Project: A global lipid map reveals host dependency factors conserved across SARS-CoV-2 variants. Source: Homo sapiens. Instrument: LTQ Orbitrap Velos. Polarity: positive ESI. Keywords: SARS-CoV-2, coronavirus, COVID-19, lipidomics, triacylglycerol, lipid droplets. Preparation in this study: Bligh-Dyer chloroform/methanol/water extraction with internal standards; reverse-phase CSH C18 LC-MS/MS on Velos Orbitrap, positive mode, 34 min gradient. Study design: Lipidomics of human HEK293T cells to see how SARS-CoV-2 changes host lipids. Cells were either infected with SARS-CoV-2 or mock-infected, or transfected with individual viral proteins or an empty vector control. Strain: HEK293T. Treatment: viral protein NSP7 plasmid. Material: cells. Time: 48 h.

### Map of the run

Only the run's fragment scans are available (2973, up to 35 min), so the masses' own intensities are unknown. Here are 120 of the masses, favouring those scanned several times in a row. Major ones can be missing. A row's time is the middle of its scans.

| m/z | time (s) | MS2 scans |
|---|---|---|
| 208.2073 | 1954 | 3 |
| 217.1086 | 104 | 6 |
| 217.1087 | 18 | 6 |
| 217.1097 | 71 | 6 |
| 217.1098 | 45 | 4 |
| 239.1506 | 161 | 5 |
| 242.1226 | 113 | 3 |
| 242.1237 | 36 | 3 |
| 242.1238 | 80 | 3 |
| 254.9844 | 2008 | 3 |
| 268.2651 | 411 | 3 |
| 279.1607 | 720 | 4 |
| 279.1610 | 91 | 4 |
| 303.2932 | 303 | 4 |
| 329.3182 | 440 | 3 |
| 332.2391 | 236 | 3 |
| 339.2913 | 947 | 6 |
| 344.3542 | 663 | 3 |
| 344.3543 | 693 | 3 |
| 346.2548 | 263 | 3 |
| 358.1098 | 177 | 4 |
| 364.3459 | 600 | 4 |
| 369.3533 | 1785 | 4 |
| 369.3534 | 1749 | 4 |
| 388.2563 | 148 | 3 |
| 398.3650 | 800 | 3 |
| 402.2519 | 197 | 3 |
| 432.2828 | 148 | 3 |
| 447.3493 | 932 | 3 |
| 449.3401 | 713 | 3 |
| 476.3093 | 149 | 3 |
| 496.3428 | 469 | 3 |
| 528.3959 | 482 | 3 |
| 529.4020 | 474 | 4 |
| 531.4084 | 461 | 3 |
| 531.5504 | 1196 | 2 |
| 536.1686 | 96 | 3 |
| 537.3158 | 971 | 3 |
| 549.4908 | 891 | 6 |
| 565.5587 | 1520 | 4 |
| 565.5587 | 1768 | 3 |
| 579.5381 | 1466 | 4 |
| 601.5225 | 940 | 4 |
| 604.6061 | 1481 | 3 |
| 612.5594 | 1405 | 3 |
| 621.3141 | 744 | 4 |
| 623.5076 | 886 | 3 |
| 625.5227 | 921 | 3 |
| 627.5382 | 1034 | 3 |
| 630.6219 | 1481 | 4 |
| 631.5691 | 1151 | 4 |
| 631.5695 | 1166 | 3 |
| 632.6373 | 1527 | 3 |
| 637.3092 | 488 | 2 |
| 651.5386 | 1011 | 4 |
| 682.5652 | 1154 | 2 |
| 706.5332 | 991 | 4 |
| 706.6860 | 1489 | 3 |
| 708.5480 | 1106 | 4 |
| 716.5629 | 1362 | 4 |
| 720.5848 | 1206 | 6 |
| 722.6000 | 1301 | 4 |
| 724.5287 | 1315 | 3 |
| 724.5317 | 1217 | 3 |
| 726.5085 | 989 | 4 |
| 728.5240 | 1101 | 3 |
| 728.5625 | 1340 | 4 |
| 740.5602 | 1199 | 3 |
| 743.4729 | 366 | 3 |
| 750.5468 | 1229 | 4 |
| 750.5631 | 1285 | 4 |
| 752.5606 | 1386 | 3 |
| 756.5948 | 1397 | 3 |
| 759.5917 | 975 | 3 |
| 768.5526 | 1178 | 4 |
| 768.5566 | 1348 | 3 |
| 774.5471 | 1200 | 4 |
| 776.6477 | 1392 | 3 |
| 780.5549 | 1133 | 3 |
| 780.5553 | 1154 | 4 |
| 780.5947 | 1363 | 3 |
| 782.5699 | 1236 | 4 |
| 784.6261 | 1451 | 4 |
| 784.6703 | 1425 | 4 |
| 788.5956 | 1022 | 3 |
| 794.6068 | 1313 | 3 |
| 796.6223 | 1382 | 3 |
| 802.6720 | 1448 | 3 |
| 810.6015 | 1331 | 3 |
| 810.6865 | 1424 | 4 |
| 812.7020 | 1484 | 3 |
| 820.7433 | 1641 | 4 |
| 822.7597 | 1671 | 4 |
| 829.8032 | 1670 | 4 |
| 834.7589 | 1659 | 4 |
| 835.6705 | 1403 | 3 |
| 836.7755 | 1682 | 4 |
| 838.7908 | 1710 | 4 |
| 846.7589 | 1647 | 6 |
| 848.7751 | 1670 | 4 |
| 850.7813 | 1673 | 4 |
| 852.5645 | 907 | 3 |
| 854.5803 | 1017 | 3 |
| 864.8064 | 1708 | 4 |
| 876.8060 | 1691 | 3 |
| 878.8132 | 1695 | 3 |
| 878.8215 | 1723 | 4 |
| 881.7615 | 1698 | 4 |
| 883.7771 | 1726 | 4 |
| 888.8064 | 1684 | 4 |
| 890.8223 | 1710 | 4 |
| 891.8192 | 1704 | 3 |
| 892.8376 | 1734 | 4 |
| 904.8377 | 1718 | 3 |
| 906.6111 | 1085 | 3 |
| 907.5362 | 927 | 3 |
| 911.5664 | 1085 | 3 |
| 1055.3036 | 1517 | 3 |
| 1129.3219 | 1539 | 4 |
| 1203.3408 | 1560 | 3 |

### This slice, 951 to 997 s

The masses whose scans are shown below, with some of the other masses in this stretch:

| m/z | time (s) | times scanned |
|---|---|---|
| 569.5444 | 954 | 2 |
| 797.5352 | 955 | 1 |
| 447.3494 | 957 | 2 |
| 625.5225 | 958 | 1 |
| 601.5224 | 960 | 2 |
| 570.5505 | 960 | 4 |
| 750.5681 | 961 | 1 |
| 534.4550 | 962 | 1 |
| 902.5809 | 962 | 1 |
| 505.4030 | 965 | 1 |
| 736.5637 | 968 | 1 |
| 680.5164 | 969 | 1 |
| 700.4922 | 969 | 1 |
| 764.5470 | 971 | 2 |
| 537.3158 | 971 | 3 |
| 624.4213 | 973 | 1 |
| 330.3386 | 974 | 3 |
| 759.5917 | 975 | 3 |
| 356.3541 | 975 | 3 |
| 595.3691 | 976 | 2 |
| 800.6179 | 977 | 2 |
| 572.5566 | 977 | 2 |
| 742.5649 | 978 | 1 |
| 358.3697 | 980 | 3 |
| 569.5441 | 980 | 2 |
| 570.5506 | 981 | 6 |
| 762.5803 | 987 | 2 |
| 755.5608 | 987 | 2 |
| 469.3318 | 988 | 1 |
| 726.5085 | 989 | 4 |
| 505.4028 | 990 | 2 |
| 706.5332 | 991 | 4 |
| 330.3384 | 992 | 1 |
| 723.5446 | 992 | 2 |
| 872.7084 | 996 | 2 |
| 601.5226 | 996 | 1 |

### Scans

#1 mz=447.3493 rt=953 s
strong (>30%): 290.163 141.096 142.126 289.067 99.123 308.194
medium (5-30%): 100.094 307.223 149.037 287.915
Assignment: Ion formula probably C28H47O4+. Much of the strong signal is not assigned to this ion.

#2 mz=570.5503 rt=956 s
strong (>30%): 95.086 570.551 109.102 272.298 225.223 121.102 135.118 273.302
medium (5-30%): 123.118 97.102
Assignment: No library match. No confident formula. By mass alone: 135.118 C10H15+, 123.118 C9H15+, 121.102 C9H13+, 109.102 C8H13+, 97.102 C7H13+, 95.086 C7H11+.

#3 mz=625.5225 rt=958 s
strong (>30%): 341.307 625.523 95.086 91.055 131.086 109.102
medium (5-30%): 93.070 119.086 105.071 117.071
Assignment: Ion formula probably C41H69O4+.
Annotated peaks: m/z 91.055 C7H7+; m/z 93.070 C7H9+; m/z 95.086 C7H11+; m/z 105.071 C8H9+; m/z 109.102 C8H13+; m/z 117.071 C9H9+; m/z 119.086 C9H11+; m/z 131.086 C10H11+; m/z 341.307 C21H41O3+; m/z 625.523 C41H69O4+ precursor

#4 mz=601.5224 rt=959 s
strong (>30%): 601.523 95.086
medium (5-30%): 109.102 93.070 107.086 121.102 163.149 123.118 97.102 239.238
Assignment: Ion C39H69O4+, likely [M+H-H2O]+ of C39H70O5; structure open. (p = 0.96).
Annotated peaks: m/z 93.070 C7H9+; m/z 95.086 C7H11+; m/z 97.102 C7H13+; m/z 107.086 C8H11+; m/z 109.102 C8H13+; m/z 121.102 C9H13+; m/z 123.118 C9H15+; m/z 163.149 C12H19+; m/z 239.238 C16H31O+; m/z 601.523 C39H69O4+ precursor

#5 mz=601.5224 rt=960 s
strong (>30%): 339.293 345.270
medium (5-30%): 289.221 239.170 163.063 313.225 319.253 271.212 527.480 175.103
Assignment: Ion formula probably C39H69O4+. Much of the strong signal is not assigned to this ion.

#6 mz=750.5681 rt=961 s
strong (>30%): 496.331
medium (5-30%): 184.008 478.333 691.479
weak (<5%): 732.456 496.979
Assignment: Ion formula probably C40H81NO9P+. A better scan would help confirm this. Much of the strong signal is not assigned to this ion.

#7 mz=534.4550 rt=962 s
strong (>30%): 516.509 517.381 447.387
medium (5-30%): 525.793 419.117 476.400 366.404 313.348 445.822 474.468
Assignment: Ion formula probably C33H60NO4+. Much of the strong signal is not assigned to this ion.

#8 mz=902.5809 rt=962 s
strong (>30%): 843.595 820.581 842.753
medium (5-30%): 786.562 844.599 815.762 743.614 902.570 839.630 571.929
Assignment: Ion formula probably C47H85NO13P+. A better scan would help confirm this. Much of the strong signal is not assigned to this ion.

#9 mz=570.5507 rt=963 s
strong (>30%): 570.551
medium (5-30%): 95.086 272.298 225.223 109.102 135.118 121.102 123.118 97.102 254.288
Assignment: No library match. No confident formula. By mass alone: 135.118 C10H15+, 123.118 C9H15+, 121.102 C9H13+, 109.102 C8H13+, 97.102 C7H13+, 95.086 C7H11+.

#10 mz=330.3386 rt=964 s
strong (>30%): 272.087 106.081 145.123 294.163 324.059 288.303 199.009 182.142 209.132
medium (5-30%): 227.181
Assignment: Ion formula C20H44NO2+; adduct and structure open. Much of the strong signal is not assigned to this ion.

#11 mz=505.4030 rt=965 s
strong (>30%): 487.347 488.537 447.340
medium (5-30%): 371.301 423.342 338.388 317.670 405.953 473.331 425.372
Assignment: Ion formula probably C30H53N2O4+. A better scan would help confirm this. Much of the strong signal is not assigned to this ion.

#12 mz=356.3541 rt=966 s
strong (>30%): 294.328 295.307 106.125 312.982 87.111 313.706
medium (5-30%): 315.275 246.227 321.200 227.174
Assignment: Ion formula C22H46NO2+; adduct and structure open. Much of the strong signal is not assigned to this ion.

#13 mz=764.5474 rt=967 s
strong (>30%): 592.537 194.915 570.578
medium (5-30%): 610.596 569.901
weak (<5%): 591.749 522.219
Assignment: Ion formula probably C40H79NO10P+. (p = 0.79)

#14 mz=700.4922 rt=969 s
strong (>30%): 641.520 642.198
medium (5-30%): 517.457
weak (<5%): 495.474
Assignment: Ion formula C36H72NNaO8P+; adduct and structure open. A better scan would help confirm this.

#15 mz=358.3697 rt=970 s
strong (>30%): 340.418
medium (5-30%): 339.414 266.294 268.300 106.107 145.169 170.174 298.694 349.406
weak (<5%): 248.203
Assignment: Ion formula probably C22H48NO2+.

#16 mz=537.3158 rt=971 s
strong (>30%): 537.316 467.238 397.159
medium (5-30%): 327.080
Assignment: Ion formula probably C33H46O4P+. (p = 0.81).
Chance of each structure for C33H45O4P [M+H]+: tris[4-(2-methylbutan-2-yl)phenyl] phosphate, CCC(C)(C)c1ccc(OP(=O)(Oc2ccc(C(C)(C)CC)cc2)Oc2ccc(C(C)(C)CC)cc2)cc1 (36%); tris[2-(2-methylbutan-2-yl)phenyl] phosphate, CCC(C)(C)c1ccccc1OP(=O)(Oc1ccccc1C(C)(C)CC)Oc1ccccc1C(C)(C)CC (10%); tris(2-pentylphenyl) phosphate, CCCCCc1ccccc1OP(=O)(Oc1ccccc1CCCCC)Oc1ccccc1CCCCC (4%); tris(4-pentylphenyl) phosphate, CCCCCc1ccc(OP(=O)(Oc2ccc(CCCCC)cc2)Oc2ccc(CCCCC)cc2)cc1 (4%); something else (46%)
Annotated peaks: m/z 327.080 C18H16O4P+; m/z 397.159 C23H26O4P+; m/z 467.238 C28H36O4P+ (C5H10 lost); m/z 537.316 C33H46O4P+ precursor

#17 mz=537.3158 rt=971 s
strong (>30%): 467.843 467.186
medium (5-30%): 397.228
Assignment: Ion formula probably C33H46O4P+. A better scan would help confirm this. Much of the strong signal is not assigned to this ion.

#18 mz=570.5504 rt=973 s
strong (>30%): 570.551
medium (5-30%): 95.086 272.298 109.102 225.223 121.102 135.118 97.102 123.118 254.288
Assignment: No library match. No confident formula. By mass alone: 135.118 C10H15+, 123.118 C9H15+, 121.102 C9H13+, 109.102 C8H13+, 97.102 C7H13+, 95.086 C7H11+.

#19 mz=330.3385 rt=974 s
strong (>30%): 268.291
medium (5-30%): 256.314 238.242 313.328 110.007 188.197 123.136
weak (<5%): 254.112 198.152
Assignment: Ion formula probably C20H44NO2+. Much of the strong signal is not assigned to this ion.

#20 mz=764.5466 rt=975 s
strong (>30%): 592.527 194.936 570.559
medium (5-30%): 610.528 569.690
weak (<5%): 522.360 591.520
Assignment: Ion formula probably C40H79NO10P+. A better scan would help confirm this.

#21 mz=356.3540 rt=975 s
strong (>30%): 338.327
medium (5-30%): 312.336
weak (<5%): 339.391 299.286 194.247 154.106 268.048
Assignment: Ion formula probably C22H46NO2+. Much of the strong signal is not assigned to this ion.

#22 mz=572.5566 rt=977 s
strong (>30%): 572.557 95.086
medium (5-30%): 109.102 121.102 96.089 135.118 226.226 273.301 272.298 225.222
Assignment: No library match. No confident formula. By mass alone: 135.118 C10H15+, 121.102 C9H13+, 109.102 C8H13+, 95.086 C7H11+.

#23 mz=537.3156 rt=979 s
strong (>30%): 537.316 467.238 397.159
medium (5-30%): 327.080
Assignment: Ion formula probably C33H46O4P+. (p = 0.81). Likely class: Organic phosphoric acids and derivatives.
Chance of each structure for C33H45O4P [M+H]+: tris[4-(2-methylbutan-2-yl)phenyl] phosphate, CCC(C)(C)c1ccc(OP(=O)(Oc2ccc(C(C)(C)CC)cc2)Oc2ccc(C(C)(C)CC)cc2)cc1 (36%); tris[2-(2-methylbutan-2-yl)phenyl] phosphate, CCC(C)(C)c1ccccc1OP(=O)(Oc1ccccc1C(C)(C)CC)Oc1ccccc1C(C)(C)CC (10%); tris(2-pentylphenyl) phosphate, CCCCCc1ccccc1OP(=O)(Oc1ccccc1CCCCC)Oc1ccccc1CCCCC (4%); tris(4-pentylphenyl) phosphate, CCCCCc1ccc(OP(=O)(Oc2ccc(CCCCC)cc2)Oc2ccc(CCCCC)cc2)cc1 (4%); something else (46%)
Annotated peaks: m/z 327.080 C18H16O4P+; m/z 397.159 C23H26O4P+; m/z 467.238 C28H36O4P+ (C5H10 lost); m/z 537.316 C33H46O4P+ precursor

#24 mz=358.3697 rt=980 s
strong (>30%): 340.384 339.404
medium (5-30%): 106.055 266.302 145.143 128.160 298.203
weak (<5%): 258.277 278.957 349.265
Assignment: Ion formula probably C22H48NO2+. Much of the strong signal is not assigned to this ion.

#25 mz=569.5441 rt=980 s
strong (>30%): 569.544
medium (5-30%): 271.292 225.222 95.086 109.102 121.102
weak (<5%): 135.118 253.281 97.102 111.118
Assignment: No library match. No confident formula. By mass alone: 135.118 C10H15+, 121.102 C9H13+, 111.118 C8H15+, 109.102 C8H13+, 97.102 C7H13+, 95.086 C7H11+.

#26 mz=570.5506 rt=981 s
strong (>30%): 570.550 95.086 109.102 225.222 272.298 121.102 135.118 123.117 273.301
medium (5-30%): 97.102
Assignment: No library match. Candidate ion formulas, none certain: C35H72NO4+, score 0.24. By mass alone: 135.118 C10H15+, 123.117 C9H15+, 121.102 C9H13+, 109.102 C8H13+, 97.102 C7H13+, 95.086 C7H11+.

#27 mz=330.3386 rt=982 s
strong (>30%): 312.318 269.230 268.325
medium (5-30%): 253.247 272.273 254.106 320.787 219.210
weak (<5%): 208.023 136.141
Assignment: Ion formula probably C20H44NO2+. Much of the strong signal is not assigned to this ion.

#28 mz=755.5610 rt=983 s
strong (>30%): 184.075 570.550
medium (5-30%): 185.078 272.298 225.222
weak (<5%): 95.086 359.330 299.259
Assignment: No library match. Candidate ion formulas, none certain: C45H75N2O7+, score 0.26.

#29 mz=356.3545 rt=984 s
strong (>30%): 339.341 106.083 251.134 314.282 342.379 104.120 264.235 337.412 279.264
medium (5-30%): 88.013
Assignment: Ion formula C22H46NO2+; adduct and structure open. A better scan would help confirm this. Much of the strong signal is not assigned to this ion.

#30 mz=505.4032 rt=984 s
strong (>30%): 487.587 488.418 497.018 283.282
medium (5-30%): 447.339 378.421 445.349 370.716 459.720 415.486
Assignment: Ion formula probably C30H53N2O4+. A better scan would help confirm this. Much of the strong signal is not assigned to this ion.

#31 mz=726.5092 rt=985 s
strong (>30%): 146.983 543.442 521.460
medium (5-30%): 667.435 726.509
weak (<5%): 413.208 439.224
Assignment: Ion C38H74NNaO8P+, likely [M+Na]+ of C38H74NO8P; structure open. (p = 0.87). Likely class: Glycerophospholipids.
Annotated peaks: m/z 146.983 C2H5NaO4P+; m/z 521.460 C33H61O4+; m/z 543.442 C33H60NaO4+; m/z 667.435 C35H65NaO8P+ (C3H9N lost); m/z 726.509 C38H74NNaO8P+ precursor

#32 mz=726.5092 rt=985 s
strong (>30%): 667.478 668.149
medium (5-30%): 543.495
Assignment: Ion formula probably C38H74NNaO8P+. A better scan would help confirm this. Much of the strong signal is not assigned to this ion.

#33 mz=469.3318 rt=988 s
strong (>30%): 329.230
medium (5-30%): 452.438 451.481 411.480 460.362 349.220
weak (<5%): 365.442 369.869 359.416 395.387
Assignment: Ion formula probably C28H46NaO4+. A better scan would help confirm this. Much of the strong signal is not assigned to this ion.

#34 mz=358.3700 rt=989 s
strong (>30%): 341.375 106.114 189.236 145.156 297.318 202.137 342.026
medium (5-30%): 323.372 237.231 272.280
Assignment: Ion formula C22H48NO2+; adduct and structure open.

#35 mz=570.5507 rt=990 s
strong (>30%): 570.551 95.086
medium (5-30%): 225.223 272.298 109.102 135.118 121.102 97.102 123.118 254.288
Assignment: Ion formula probably C35H72NO4+. A better scan would help confirm this. (p = 0.59).
Annotated peaks: m/z 95.086 C7H11+; m/z 97.102 C7H13+; m/z 109.102 C8H13+; m/z 121.102 C9H13+; m/z 123.118 C9H15+; m/z 135.118 C10H15+; m/z 225.223 C15H29O+; m/z 570.551 C35H72NO4+ precursor

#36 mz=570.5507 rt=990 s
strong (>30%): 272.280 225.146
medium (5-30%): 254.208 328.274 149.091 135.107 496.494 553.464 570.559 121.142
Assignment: Ion formula probably C35H72NO4+. A better scan would help confirm this. Much of the strong signal is not assigned to this ion.

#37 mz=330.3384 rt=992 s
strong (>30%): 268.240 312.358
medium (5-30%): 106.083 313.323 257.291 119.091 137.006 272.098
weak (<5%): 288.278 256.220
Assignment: Ion formula probably C20H44NO2+. Much of the strong signal is not assigned to this ion.

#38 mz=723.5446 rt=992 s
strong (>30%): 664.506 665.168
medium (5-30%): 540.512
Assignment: Lipid SM 34:2;O2 (C39H77N2O6P, [M+Na]+); chains and positions are not fixed. A better scan would help confirm this. (p = 0.92).
Annotated peaks: m/z 664.506 C37H72NNaO5P+ (C2H5NO lost)

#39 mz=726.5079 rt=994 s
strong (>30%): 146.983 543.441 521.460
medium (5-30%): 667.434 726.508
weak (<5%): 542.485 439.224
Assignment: Ion C38H74NNaO8P+, likely [M+Na]+ of C38H74NO8P; structure open. (p = 0.87). Likely class: Glycerophospholipids.
Annotated peaks: m/z 146.983 C2H5NaO4P+; m/z 521.460 C33H61O4+; m/z 543.441 C33H60NaO4+; m/z 667.434 C35H65NaO8P+ (C3H9N lost); m/z 726.508 C38H74NNaO8P+ precursor

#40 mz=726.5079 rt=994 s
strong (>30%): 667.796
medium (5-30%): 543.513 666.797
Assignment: Ion formula probably C38H74NNaO8P+. A better scan would help confirm this. Much of the strong signal is not assigned to this ion.

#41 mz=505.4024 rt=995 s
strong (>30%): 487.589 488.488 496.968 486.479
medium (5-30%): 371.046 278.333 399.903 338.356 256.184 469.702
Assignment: Ion formula probably C30H53N2O4+. A better scan would help confirm this.

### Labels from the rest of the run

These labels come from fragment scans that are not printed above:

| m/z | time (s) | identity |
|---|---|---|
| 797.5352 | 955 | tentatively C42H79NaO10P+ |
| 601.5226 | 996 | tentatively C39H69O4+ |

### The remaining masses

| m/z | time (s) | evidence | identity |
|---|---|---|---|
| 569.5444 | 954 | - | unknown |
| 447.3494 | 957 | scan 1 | tentatively C28H47O4+ (the spectrum may be mixed) |
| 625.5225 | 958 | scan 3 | tentatively C41H69O4+ |
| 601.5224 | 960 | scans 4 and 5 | probably C39H70O5 [M+H-H2O]+ |
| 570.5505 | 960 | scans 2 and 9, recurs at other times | unknown (perhaps background, or a peak's tail) |
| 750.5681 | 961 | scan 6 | tentatively C40H81NO9P+ (the spectrum may be mixed) |
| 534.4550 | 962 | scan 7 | tentatively C33H60NO4+ (the spectrum may be mixed) |
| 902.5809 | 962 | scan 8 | tentatively C47H85NO13P+ (the spectrum may be mixed) |
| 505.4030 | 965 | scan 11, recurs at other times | tentatively C30H53N2O4+ (the spectrum may be mixed) (perhaps background, or a peak's tail) |
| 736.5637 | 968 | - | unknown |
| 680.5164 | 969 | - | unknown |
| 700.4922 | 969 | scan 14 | probably C36H72NNaO8P+ |
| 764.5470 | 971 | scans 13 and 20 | tentatively C40H79NO10P+ |
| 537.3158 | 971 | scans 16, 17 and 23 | tentatively C33H46O4P+ |
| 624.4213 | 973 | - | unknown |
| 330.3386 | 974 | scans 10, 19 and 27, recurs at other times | probably C20H44NO2+ (the spectrum may be mixed) (perhaps background, or a peak's tail) |
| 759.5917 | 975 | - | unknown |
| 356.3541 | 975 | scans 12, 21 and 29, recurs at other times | probably C22H46NO2+ (the spectrum may be mixed) (perhaps background, or a peak's tail) |
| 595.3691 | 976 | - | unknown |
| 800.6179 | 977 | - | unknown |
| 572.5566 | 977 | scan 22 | unknown |
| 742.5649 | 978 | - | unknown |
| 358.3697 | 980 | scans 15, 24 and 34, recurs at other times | tentatively C22H48NO2+ (perhaps background, or a peak's tail) |
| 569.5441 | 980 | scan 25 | unknown |
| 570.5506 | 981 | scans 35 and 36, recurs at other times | tentatively C35H72NO4+ (perhaps background, or a peak's tail) |
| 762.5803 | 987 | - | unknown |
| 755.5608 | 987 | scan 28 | unknown |
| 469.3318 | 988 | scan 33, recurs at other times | tentatively C28H46NaO4+ (the spectrum may be mixed) (perhaps background, or a peak's tail) |
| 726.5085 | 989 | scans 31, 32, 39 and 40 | probably C38H74NO8P [M+Na]+ |
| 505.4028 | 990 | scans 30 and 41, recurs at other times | tentatively C30H53N2O4+ (the spectrum may be mixed) (perhaps background, or a peak's tail) |
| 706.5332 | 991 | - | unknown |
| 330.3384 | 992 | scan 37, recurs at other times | tentatively C20H44NO2+ (the spectrum may be mixed) (perhaps background, or a peak's tail) |
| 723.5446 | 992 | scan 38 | likely SM 34:2;O2, C39H77N2O6P [M+Na]+ |
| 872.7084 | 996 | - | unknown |